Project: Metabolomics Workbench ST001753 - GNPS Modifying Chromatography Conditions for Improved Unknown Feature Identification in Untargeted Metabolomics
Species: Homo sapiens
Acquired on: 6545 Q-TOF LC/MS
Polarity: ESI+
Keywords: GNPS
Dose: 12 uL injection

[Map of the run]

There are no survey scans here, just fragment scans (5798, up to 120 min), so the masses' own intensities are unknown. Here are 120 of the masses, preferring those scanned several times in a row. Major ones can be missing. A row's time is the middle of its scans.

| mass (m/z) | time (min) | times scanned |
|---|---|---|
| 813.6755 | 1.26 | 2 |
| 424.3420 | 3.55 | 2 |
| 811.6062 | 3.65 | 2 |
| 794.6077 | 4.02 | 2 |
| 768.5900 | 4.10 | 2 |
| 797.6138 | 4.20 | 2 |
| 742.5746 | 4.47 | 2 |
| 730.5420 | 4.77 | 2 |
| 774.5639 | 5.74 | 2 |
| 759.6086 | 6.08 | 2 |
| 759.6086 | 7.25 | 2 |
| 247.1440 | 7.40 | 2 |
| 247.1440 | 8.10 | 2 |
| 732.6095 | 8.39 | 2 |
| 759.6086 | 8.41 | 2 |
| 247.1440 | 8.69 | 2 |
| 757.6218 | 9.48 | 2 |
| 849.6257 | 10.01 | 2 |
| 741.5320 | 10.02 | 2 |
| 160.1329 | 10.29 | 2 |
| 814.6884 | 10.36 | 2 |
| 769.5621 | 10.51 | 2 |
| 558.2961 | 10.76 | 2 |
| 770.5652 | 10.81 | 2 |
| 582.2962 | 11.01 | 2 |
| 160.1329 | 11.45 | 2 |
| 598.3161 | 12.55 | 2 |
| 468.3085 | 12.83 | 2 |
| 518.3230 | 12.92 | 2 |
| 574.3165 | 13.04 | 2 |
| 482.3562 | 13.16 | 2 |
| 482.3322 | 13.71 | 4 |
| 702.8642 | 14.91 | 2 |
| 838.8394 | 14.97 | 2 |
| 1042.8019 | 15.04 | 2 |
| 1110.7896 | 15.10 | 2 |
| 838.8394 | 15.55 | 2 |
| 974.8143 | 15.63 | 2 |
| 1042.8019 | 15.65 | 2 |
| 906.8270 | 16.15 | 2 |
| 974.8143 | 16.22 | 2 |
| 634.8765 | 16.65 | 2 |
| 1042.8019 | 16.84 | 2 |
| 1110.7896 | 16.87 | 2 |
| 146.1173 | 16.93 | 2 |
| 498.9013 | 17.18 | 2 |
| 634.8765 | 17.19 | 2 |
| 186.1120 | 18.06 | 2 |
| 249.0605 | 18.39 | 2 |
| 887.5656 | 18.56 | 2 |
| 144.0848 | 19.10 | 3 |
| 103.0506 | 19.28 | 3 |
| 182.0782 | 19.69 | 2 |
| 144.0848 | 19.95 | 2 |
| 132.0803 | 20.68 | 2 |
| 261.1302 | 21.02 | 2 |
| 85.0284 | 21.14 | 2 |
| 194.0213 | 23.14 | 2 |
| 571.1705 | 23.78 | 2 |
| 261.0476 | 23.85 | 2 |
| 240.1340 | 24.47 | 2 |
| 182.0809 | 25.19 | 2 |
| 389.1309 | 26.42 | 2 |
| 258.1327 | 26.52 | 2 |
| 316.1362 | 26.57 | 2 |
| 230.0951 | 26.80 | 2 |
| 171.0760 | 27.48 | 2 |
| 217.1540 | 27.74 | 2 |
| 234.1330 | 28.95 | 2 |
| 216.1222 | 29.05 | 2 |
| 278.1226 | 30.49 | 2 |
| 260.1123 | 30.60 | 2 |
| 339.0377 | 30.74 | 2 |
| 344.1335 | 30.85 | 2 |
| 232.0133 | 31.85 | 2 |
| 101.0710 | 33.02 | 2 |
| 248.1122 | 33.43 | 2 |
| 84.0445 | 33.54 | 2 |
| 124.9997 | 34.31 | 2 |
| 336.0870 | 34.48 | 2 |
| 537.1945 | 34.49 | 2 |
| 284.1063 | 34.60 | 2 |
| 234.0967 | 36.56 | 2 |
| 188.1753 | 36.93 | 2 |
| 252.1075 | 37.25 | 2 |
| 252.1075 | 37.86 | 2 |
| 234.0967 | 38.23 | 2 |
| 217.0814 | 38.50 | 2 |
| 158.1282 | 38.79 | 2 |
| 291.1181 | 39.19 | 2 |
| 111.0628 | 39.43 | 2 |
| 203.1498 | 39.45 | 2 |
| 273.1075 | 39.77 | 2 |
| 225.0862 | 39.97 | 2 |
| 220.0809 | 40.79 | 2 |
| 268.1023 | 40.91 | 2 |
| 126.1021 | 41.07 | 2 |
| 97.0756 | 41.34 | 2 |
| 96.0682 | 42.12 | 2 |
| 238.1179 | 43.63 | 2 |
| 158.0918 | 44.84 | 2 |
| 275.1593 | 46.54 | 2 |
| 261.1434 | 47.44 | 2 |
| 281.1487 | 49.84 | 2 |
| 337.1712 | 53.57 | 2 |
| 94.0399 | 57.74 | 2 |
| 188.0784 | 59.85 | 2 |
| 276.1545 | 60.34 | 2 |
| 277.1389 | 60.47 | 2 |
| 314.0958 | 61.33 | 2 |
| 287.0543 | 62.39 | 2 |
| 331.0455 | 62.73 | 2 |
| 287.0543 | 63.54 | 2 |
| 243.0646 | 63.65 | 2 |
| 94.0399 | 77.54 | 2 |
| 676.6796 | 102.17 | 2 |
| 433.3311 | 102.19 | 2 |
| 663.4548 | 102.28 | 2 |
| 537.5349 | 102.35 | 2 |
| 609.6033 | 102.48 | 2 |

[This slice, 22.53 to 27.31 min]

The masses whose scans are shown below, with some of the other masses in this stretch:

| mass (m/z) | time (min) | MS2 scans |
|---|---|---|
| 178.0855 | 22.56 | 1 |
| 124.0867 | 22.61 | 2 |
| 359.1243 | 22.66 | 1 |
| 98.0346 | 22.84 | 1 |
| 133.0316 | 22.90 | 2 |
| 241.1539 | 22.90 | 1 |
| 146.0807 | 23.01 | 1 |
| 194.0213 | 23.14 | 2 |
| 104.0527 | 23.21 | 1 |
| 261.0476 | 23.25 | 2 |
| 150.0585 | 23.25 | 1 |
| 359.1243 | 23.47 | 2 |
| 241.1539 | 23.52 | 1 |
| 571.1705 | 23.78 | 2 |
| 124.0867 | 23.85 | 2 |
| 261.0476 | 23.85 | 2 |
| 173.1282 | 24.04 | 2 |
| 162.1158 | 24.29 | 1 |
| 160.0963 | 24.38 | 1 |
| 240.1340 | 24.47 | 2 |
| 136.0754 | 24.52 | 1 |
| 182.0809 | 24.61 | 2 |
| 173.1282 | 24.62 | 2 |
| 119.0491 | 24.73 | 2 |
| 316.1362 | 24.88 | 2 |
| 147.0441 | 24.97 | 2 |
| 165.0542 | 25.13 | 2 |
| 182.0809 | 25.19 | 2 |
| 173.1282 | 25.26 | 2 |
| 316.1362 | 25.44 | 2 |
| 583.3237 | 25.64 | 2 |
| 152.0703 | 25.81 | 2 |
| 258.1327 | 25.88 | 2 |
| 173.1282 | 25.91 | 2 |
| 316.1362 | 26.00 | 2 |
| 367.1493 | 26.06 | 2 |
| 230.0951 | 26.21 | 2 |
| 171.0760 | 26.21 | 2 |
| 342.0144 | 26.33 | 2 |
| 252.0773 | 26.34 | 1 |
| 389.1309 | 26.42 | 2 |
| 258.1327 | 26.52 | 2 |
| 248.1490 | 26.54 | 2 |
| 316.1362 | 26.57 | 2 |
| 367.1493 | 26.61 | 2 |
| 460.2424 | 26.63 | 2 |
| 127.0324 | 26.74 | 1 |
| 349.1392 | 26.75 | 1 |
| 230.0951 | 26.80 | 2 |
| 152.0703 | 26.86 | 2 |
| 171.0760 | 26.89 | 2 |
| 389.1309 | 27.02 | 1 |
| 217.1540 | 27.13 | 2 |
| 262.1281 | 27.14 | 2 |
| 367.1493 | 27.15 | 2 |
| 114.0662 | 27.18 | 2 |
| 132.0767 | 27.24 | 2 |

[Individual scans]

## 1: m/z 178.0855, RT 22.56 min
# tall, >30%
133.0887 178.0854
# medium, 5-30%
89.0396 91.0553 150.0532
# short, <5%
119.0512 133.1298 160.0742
Likely formula C10H11NO2 ([M+H]+, ion C10H12NO2+). This scan alone may not settle the call. (p = 0.80).
Candidates for C10H13NO3 [M+H-H2O]+, with the chance of each:
- N-Acetyldopamine, CC(=O)NCCc1ccc(O)c(O)c1, p=0.14
- something else, p=0.86

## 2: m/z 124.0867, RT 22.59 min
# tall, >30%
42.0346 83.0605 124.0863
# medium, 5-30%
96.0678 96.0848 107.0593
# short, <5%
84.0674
Ion formula C6H10N3+; adduct and structure open. (p = 0.98).
Peak formulas, by exact mass:
- 124.0863 precursor
- 107.0593 C6H7N2+ (NH3 lost)
- 83.0605 C4H7N2+ (C2H3N lost)
- 42.0346 C2H4N+ (C4H6N2 lost)

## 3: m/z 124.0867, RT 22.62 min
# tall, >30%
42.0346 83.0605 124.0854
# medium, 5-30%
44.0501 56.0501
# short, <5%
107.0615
Ion formula C6H10N3+; adduct and structure open. (p = 1.00).
Peak formulas, by exact mass:
- 124.0854 precursor
- 83.0605 C4H7N2+ (C2H3N lost)
- 56.0501 C3H6N+ (C3H4N2 lost)
- 44.0501 C2H6N+ (C4H4N2 lost)
- 42.0346 C2H4N+ (C4H6N2 lost)

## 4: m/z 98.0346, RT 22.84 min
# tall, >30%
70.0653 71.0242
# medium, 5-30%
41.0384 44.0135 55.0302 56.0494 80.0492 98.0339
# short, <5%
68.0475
Likely formula C3H3N3O ([M+H]+, ion C3H4N3O+). (p = 0.83).
Peak formulas, by exact mass:
- 98.0339 precursor
- 71.0242 C2H3N2O+ (HCN lost)
- 44.0135 CH2NO+ (C2H2N2 lost)

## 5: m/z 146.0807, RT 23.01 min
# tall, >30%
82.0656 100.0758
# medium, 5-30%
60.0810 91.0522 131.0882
Likely formula C6H11NO3 ([M+H]+, ion C6H12NO3+). (p = 0.97). Likely class: Carboxylic acids and derivatives.
Candidates for C6H11NO3 [M+H]+, with the chance of each:
- CN1CC(O)CC1C(=O)O, p=0.24
- O=C(O)C1CCC(O)CN1, p=0.09
- something else, p=0.67
Peak formulas, by exact mass:
- 100.0758 C5H10NO+ (CH2O2 lost)
- 82.0656 C5H8N+ (CH2O2 + H2O lost)
- 60.0810 C3H10N+ (C3H2O3 lost)

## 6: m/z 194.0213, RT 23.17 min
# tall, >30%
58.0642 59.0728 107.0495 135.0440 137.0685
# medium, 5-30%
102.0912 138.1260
Low-mass fragments fit 58.0642 C3H8N+. Formula: undetermined. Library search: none.

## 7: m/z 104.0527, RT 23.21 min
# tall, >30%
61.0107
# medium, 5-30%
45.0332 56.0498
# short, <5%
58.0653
Likely formula C4H9NS ([M+H]+, ion C4H10NS+). (p = 0.93).
Candidates for C4H9NS [M+H]+, with the chance of each:
- CSCCC=N (in silico), p=0.17
- 1-(methylsulfanylmethyl)aziridine, CSCN1CC1, p=0.10
- N-(methylsulfanylmethyl)ethenamine, C=CNCSC, p=0.05
- something else, p=0.68
Peak formulas, by exact mass:
- 61.0107 C2H5S+ (C2H5N lost)
- 58.0653 C3H8N+ (CH2S lost)
- 56.0498 C3H6N+ (CH4S lost)

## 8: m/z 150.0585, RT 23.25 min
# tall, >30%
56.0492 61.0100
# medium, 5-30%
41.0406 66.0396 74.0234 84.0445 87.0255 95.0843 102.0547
Tentative: Methionine (C5H11NO2S, [M+H]+), CSCCC(N)C(=O)O, or a close isomer. (Carboxylic acids and derivatives).
Peak formulas, by exact mass:
- 102.0547 C4H8NO2+ (CH4S lost)
- 87.0255 C4H7S+ (CH5NO2 lost)
- 84.0445 C4H6NO+
- 74.0234 C2H4NO2+ (C3H8S lost)
- 61.0100 C2H5S+ (C3H7NO2 lost)
- 56.0492 C3H6N+ (C2H6O2S lost)

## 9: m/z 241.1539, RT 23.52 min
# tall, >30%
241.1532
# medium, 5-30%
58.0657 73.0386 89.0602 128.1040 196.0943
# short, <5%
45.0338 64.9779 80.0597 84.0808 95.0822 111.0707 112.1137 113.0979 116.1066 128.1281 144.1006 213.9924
Ion formula probably C12H21N2O3+. The call may need more than this one scan. (p = 0.57).
Peak formulas, by exact mass:
- 241.1532 precursor
- 116.1066 C6H14NO+ (C6H7NO2 lost)
- 84.0808 C5H10N+ (C7H11NO3 lost)
- 73.0386 C2H5N2O+ (C10H16O2 lost)
- 58.0657 C3H8N+ (C9H13NO3 lost)
- 45.0338 C2H5O+ (C10H16N2O2 lost)

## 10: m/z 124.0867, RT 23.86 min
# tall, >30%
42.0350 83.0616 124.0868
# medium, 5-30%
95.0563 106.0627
Ion formula C6H10N3+; adduct and structure open. This scan alone may not settle the call.

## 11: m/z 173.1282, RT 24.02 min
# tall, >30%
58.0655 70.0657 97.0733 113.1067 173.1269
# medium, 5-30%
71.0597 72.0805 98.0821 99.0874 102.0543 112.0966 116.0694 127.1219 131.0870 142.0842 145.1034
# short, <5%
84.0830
Likely formula C8H16N2O2 ([M+H]+, ion C8H17N2O2+). (p = 0.95).
Candidates for C8H16N2O2 [M+H]+, with the chance of each:
- 2-(1,4-dimethylpiperazin-2-yl)acetic acid, CN1CCN(C)C(CC(=O)O)C1, p=0.41
- something else, p=0.59
Peak formulas, by exact mass:
- 173.1269 precursor
- 127.1219 C7H15N2+ (CH2O2 lost)
- 113.1067 C6H13N2+ (C2H4O2 lost)
- 102.0543 C4H8NO2+ (C4H9N lost)
- 72.0805 C4H10N+ (C4H7NO2 lost)
- 71.0597 C3H7N2+ (C5H10O2 lost)
- 70.0657 C4H8N+ (C4H9NO2 lost)
- 58.0655 C3H8N+ (C5H9NO2 lost)

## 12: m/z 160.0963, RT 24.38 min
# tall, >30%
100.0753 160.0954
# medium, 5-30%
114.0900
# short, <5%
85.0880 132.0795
Ion formula C7H14NO3+; adduct and structure open. (p = 0.99).
Peak formulas, by exact mass:
- 160.0954 precursor
- 100.0753 C5H10NO+ (C2H4O2 lost)

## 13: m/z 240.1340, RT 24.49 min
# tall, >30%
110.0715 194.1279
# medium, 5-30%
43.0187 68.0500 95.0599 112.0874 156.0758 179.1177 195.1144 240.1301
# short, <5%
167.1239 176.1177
Likely formula C11H17N3O3 ([M+H]+, ion C11H18N3O3+). (p = 0.98).
Peak formulas, by exact mass:
- 194.1279 C10H16N3O+ (CH2O2 lost)
- 179.1177 C10H15N2O+ (CH3NO2 lost)
- 176.1177 C10H14N3+ (CH2O2 + H2O lost)
- 156.0758 C6H10N3O2+ (C5H8O lost)
- 112.0874 C5H10N3+ (C6H8O3 lost)
- 110.0715 C5H8N3+ (C6H10O3 lost)
- 95.0599 C5H7N2+ (C6H11NO3 lost)
- 68.0500 C4H6N+ (C7H12N2O3 lost)
- 43.0187 C2H3O+ (C9H15N3O2 lost)

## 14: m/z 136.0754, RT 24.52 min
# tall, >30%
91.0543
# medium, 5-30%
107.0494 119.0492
Ion formula C8H10NO+; adduct and structure open. (p = 1.00). Likely class: Phenols.
Peak formulas, by exact mass:
- 119.0492 C8H7O+ (NH3 lost)
- 107.0494 C7H7O+ (CH3N lost)
- 91.0543 C7H7+ (CH3NO lost)

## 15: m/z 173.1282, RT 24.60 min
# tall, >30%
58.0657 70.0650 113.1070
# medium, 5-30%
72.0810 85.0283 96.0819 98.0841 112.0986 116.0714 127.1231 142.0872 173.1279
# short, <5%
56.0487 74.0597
Likely formula C8H16N2O2 ([M+H]+, ion C8H17N2O2+). (p = 0.99).
Candidates for C8H16N2O2 [M+H]+, with the chance of each:
- 2-(1,4-dimethylpiperazin-2-yl)acetic acid, CN1CCN(C)C(CC(=O)O)C1, p=0.41
- something else, p=0.59
Peak formulas, by exact mass:
- 173.1279 precursor
- 142.0872 C7H12NO2+ (CH5N lost)
- 127.1231 C7H15N2+ (CH2O2 lost)
- 116.0714 C5H10NO2+ (C3H7N lost)
- 113.1070 C6H13N2+ (C2H4O2 lost)
- 85.0283 C4H5O2+ (C4H12N2 lost)
- 74.0597 C3H8NO+ (C5H9NO lost)
- 72.0810 C4H10N+ (C4H7NO2 lost)
- 70.0650 C4H8N+ (C4H9NO2 lost)
- 58.0657 C3H8N+ (C5H9NO2 lost)
- 56.0487 C3H6N+ (C5H11NO2 lost)

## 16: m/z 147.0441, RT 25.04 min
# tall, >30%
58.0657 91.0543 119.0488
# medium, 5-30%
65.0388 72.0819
Ion formula C9H7O2+; adduct and structure open. (p = 1.00).
Peak formulas, by exact mass:
- 119.0488 C8H7O+ (CO lost)
- 91.0543 C7H7+ (C2O2 lost)
- 65.0388 C5H5+ (C4H2O2 lost)

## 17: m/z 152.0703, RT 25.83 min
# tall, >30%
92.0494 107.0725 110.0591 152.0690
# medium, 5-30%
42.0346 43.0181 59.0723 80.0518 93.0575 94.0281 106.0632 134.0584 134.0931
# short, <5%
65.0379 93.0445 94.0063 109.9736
Ion formula C8H10NO2+; adduct and structure open. (p = 0.99).
Peak formulas, by exact mass:
- 152.0690 precursor
- 110.0591 C6H8NO+ (C2H2O lost)
- 107.0725 C7H9N+•
- 94.0281 C5H4NO+ (C3H6O lost)
- 93.0575 C6H7N+•
- 92.0494 C6H6N+ (C2H4O2 lost)
- 65.0379 C5H5+ (C3H5NO2 lost)
- 43.0181 C2H3O+ (C6H7NO lost)
- 42.0346 C2H4N+ (C6H6O2 lost)

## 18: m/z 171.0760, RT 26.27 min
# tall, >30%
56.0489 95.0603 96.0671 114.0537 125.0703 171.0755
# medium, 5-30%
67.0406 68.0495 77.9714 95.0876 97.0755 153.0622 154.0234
Likely formula C7H10N2O3 ([M+H]+, ion C7H11N2O3+). (p = 0.94).
Candidates for C7H10N2O3 [M+H]+, with the chance of each:
- 1-methyl-5-imidazolelactic acid, Cn1cncc1CC(O)C(=O)O, p=0.33
- something else, p=0.67
Peak formulas, by exact mass:
- 171.0755 precursor
- 125.0703 C6H9N2O+ (CH2O2 lost)
- 97.0755 C5H9N2+ (C2H2O3 lost)
- 95.0603 C5H7N2+ (C2H4O3 lost)
- 68.0495 C4H6N+ (C3H5NO3 lost)
- 56.0489 C3H6N+ (C4H5NO3 lost)

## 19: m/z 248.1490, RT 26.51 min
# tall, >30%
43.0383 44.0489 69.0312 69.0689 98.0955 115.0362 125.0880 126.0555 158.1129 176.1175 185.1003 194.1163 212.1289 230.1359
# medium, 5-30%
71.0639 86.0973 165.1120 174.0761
Ion formula probably C11H22NO5+.

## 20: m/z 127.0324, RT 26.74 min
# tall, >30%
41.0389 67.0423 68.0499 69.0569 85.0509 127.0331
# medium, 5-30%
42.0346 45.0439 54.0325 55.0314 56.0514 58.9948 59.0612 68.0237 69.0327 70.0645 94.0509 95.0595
Ion formula C5H7N2S+; adduct and structure open. May be an in-source fragment. (p = 0.99).
Peak formulas, by exact mass:
- 127.0331 precursor
- 95.0595 C5H7N2+ (S lost)
- 68.0499 C4H6N+ (CHNS lost)
- 58.9948 C2H3S+ (C3H4N2 lost)
- 42.0346 C2H4N+ (C3H3NS lost)
- 41.0389 C3H5+ (C2H2N2S lost)

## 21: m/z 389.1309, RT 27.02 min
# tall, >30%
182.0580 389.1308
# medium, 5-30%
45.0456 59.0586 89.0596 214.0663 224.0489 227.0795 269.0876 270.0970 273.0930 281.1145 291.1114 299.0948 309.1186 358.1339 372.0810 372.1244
[M+Na]+ of C17H22N2O7; a weak lead is 1-beta-D-Glucopyranosyl-L-tryptophan, NC(Cc1cn(C2OC(CO)C(O)C(O)C2O)c2ccccc12)C(=O)O or something close to it. Another ion of the same compound would help confirm this. (p = 0.67).
Peak formulas, by exact mass:
- 389.1308 precursor
- 273.0930 C10H18NaO7+ (C7H4N2 lost)
- 270.0970 C12H16NO6+ (C5H6NNaO lost)
- 227.0795 C11H12N2NaO2+ (C6H10O5 lost)
- 182.0580 C10H9NNaO+
- 89.0596 C4H9O2+

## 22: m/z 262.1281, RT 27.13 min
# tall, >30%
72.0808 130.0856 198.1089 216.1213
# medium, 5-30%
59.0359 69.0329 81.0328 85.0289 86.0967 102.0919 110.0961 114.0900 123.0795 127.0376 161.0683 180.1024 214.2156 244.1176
Ion formula C11H20NO6+; adduct and structure open. (p = 1.00). Likely class: Carboxylic acids and derivatives.
Candidates for C11H21NO7 [M+H-H2O]+, with the chance of each:
- N-(1-Deoxy-1-fructosyl)valine, CC(C)C(NCC1(O)OC(CO)C(O)C1O)C(=O)O, p=0.15
- CC(C)C(NCC(=O)C(O)C(O)C(O)CO)C(=O)O, p=0.10
- N-(1-deoxy-fructopyranos-1-yl)-valine betaine, CC(C)C(NCC1(O)OCC(O)C(O)C1O)C(=O)O, p=0.04
- something else, p=0.71
Peak formulas, by exact mass:
- 244.1176 C11H18NO5+ (H2O lost)
- 180.1024 C10H14NO2+
- 130.0856 C6H12NO2+ (C5H8O4 lost)
- 123.0795 C8H11O+ (C3H9NO5 lost)
- 110.0961 C7H12N+ (C4H8O6 lost)
- 102.0919 C5H12NO+ (C6H8O5 lost)
- 86.0967 C5H12N+ (C6H8O6 lost)
- 85.0289 C4H5O2+ (C7H15NO4 lost)
- 81.0328 C5H5O+ (C6H15NO5 lost)
- 72.0808 C4H10N+ (C7H10O6 lost)
- 69.0329 C4H5O+ (C7H15NO5 lost)

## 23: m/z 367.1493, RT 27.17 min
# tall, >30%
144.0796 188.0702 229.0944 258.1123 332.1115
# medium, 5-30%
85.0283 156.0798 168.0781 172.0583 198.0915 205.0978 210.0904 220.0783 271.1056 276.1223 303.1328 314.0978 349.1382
Likely 1-beta-D-Glucopyranosyl-L-tryptophan, NC(Cc1cn(C2OC(CO)C(O)C(O)C2O)c2ccccc12)C(=O)O or a close isomer (C17H22N2O7, [M+H]+). (p = 0.81).
Peak formulas, by exact mass:
- 349.1382 C17H21N2O6+ (H2O lost)
- 332.1115 C17H18NO6+ (H2O + NH3 lost)
- 303.1328 C16H19N2O4+ (CH2O2 + H2O lost)
- 276.1223 C15H18NO4+ (C2H5NO3 lost)
- 271.1056 C12H17NO6+•
- 258.1123 C15H16NO3+ (C2H7NO4 lost)
- 229.0944 C10H15NO5+•
- 210.0904 C14H12NO+
- 205.0978 C11H13N2O2+ (C6H10O5 lost)
- 198.0915 C13H12NO+ (C4H11NO6 lost)
- 188.0702 C11H10NO2+ (C6H13NO5 lost)
- 168.0781 C9H12O3+•
- 156.0798 C11H10N+
- 144.0796 C10H10N+
- 85.0283 C4H5O2+

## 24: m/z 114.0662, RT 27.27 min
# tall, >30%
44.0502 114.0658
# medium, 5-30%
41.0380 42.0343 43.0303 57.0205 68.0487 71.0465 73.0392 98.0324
[M+H]+ of C4H7N3O; a weak lead is Creatinine, CN1CC(=O)NC1=N or something close to it. (p = 0.67).
Candidates for C4H7N3O [M+H]+, with the chance of each:
- Creatinine, CN1CC(=O)NC1=N, p=0.48
- something else, p=0.52
Peak formulas, by exact mass:
- 114.0658 precursor
- 73.0392 C2H5N2O+ (C2H3N lost)
- 44.0502 C2H6N+ (C2H2N2O lost)
- 42.0343 C2H4N+ (C2H4N2O lost)
- 41.0380 C3H5+ (CH3N3O lost)

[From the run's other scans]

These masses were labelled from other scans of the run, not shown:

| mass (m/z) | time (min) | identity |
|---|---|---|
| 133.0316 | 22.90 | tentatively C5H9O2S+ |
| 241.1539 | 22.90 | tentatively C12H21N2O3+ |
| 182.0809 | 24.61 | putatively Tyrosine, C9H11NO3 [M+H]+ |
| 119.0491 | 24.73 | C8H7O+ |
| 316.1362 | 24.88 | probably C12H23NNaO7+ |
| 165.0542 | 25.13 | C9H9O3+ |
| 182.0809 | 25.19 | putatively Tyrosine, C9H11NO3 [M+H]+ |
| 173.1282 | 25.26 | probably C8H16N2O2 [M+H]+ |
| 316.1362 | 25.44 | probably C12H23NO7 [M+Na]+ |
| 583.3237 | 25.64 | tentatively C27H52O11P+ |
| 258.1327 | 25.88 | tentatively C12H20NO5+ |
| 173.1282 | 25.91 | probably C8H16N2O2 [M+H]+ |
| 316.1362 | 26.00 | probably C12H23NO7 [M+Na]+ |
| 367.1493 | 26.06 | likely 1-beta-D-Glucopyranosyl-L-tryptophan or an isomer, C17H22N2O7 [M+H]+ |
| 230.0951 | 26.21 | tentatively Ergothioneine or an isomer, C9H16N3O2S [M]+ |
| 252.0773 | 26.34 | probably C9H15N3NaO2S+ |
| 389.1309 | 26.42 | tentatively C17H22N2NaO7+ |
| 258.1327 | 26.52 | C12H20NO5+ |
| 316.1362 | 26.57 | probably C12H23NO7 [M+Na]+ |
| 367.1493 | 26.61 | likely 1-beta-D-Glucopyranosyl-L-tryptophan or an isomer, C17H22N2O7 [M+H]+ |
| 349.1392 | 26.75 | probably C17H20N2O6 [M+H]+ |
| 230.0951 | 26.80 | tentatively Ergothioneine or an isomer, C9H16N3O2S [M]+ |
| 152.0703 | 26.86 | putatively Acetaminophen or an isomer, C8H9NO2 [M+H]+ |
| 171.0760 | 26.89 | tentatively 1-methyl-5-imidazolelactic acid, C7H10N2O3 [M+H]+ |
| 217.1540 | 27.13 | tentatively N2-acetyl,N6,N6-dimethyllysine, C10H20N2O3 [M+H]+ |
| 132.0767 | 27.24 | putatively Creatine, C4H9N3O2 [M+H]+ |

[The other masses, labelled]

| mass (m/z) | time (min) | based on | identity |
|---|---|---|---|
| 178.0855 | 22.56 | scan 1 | probably C10H11NO2 [M+H]+ |
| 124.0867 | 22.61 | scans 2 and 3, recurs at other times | C6H10N3+ (perhaps background, or a peak's tail) |
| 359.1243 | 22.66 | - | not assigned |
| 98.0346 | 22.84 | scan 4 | probably C3H3N3O [M+H]+ |
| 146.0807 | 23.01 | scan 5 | probably C6H11NO3 [M+H]+ |
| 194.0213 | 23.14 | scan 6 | not assigned |
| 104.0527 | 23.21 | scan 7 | probably C4H9NS [M+H]+ |
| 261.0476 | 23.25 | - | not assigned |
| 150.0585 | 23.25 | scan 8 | tentatively Methionine or an isomer, C5H11NO2S [M+H]+ |
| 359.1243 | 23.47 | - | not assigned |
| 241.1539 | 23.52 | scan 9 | tentatively C12H21N2O3+ |
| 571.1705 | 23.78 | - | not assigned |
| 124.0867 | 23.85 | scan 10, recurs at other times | probably C6H10N3+ (perhaps background, or a peak's tail) |
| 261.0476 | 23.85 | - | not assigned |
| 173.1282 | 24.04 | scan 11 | probably C8H16N2O2 [M+H]+ |
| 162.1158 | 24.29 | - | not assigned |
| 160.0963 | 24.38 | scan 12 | C7H14NO3+ |
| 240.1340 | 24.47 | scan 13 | probably C11H17N3O3 [M+H]+ |
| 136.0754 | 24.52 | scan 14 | C8H10NO+ |
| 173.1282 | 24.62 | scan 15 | probably C8H16N2O2 [M+H]+ |
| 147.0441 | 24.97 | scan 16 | C9H7O2+ |
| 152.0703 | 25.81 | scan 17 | C8H10NO2+ |
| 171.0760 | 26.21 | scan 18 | probably C7H10N2O3 [M+H]+ |
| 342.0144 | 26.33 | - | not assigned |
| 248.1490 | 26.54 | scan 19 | tentatively C11H22NO5+ |
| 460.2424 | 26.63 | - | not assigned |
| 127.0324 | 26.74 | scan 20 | C5H7N2S+ |
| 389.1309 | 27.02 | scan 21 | tentatively 1-beta-D-Glucopyranosyl-L-tryptophan or an isomer, C17H22N2O7 [M+Na]+ |
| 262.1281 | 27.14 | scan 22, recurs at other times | C11H20NO6+ (perhaps background, or a peak's tail) |
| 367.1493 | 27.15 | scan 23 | likely 1-beta-D-Glucopyranosyl-L-tryptophan or an isomer, C17H22N2O7 [M+H]+ |
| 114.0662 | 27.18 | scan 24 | tentatively Creatinine or an isomer, C4H7N3O [M+H]+ |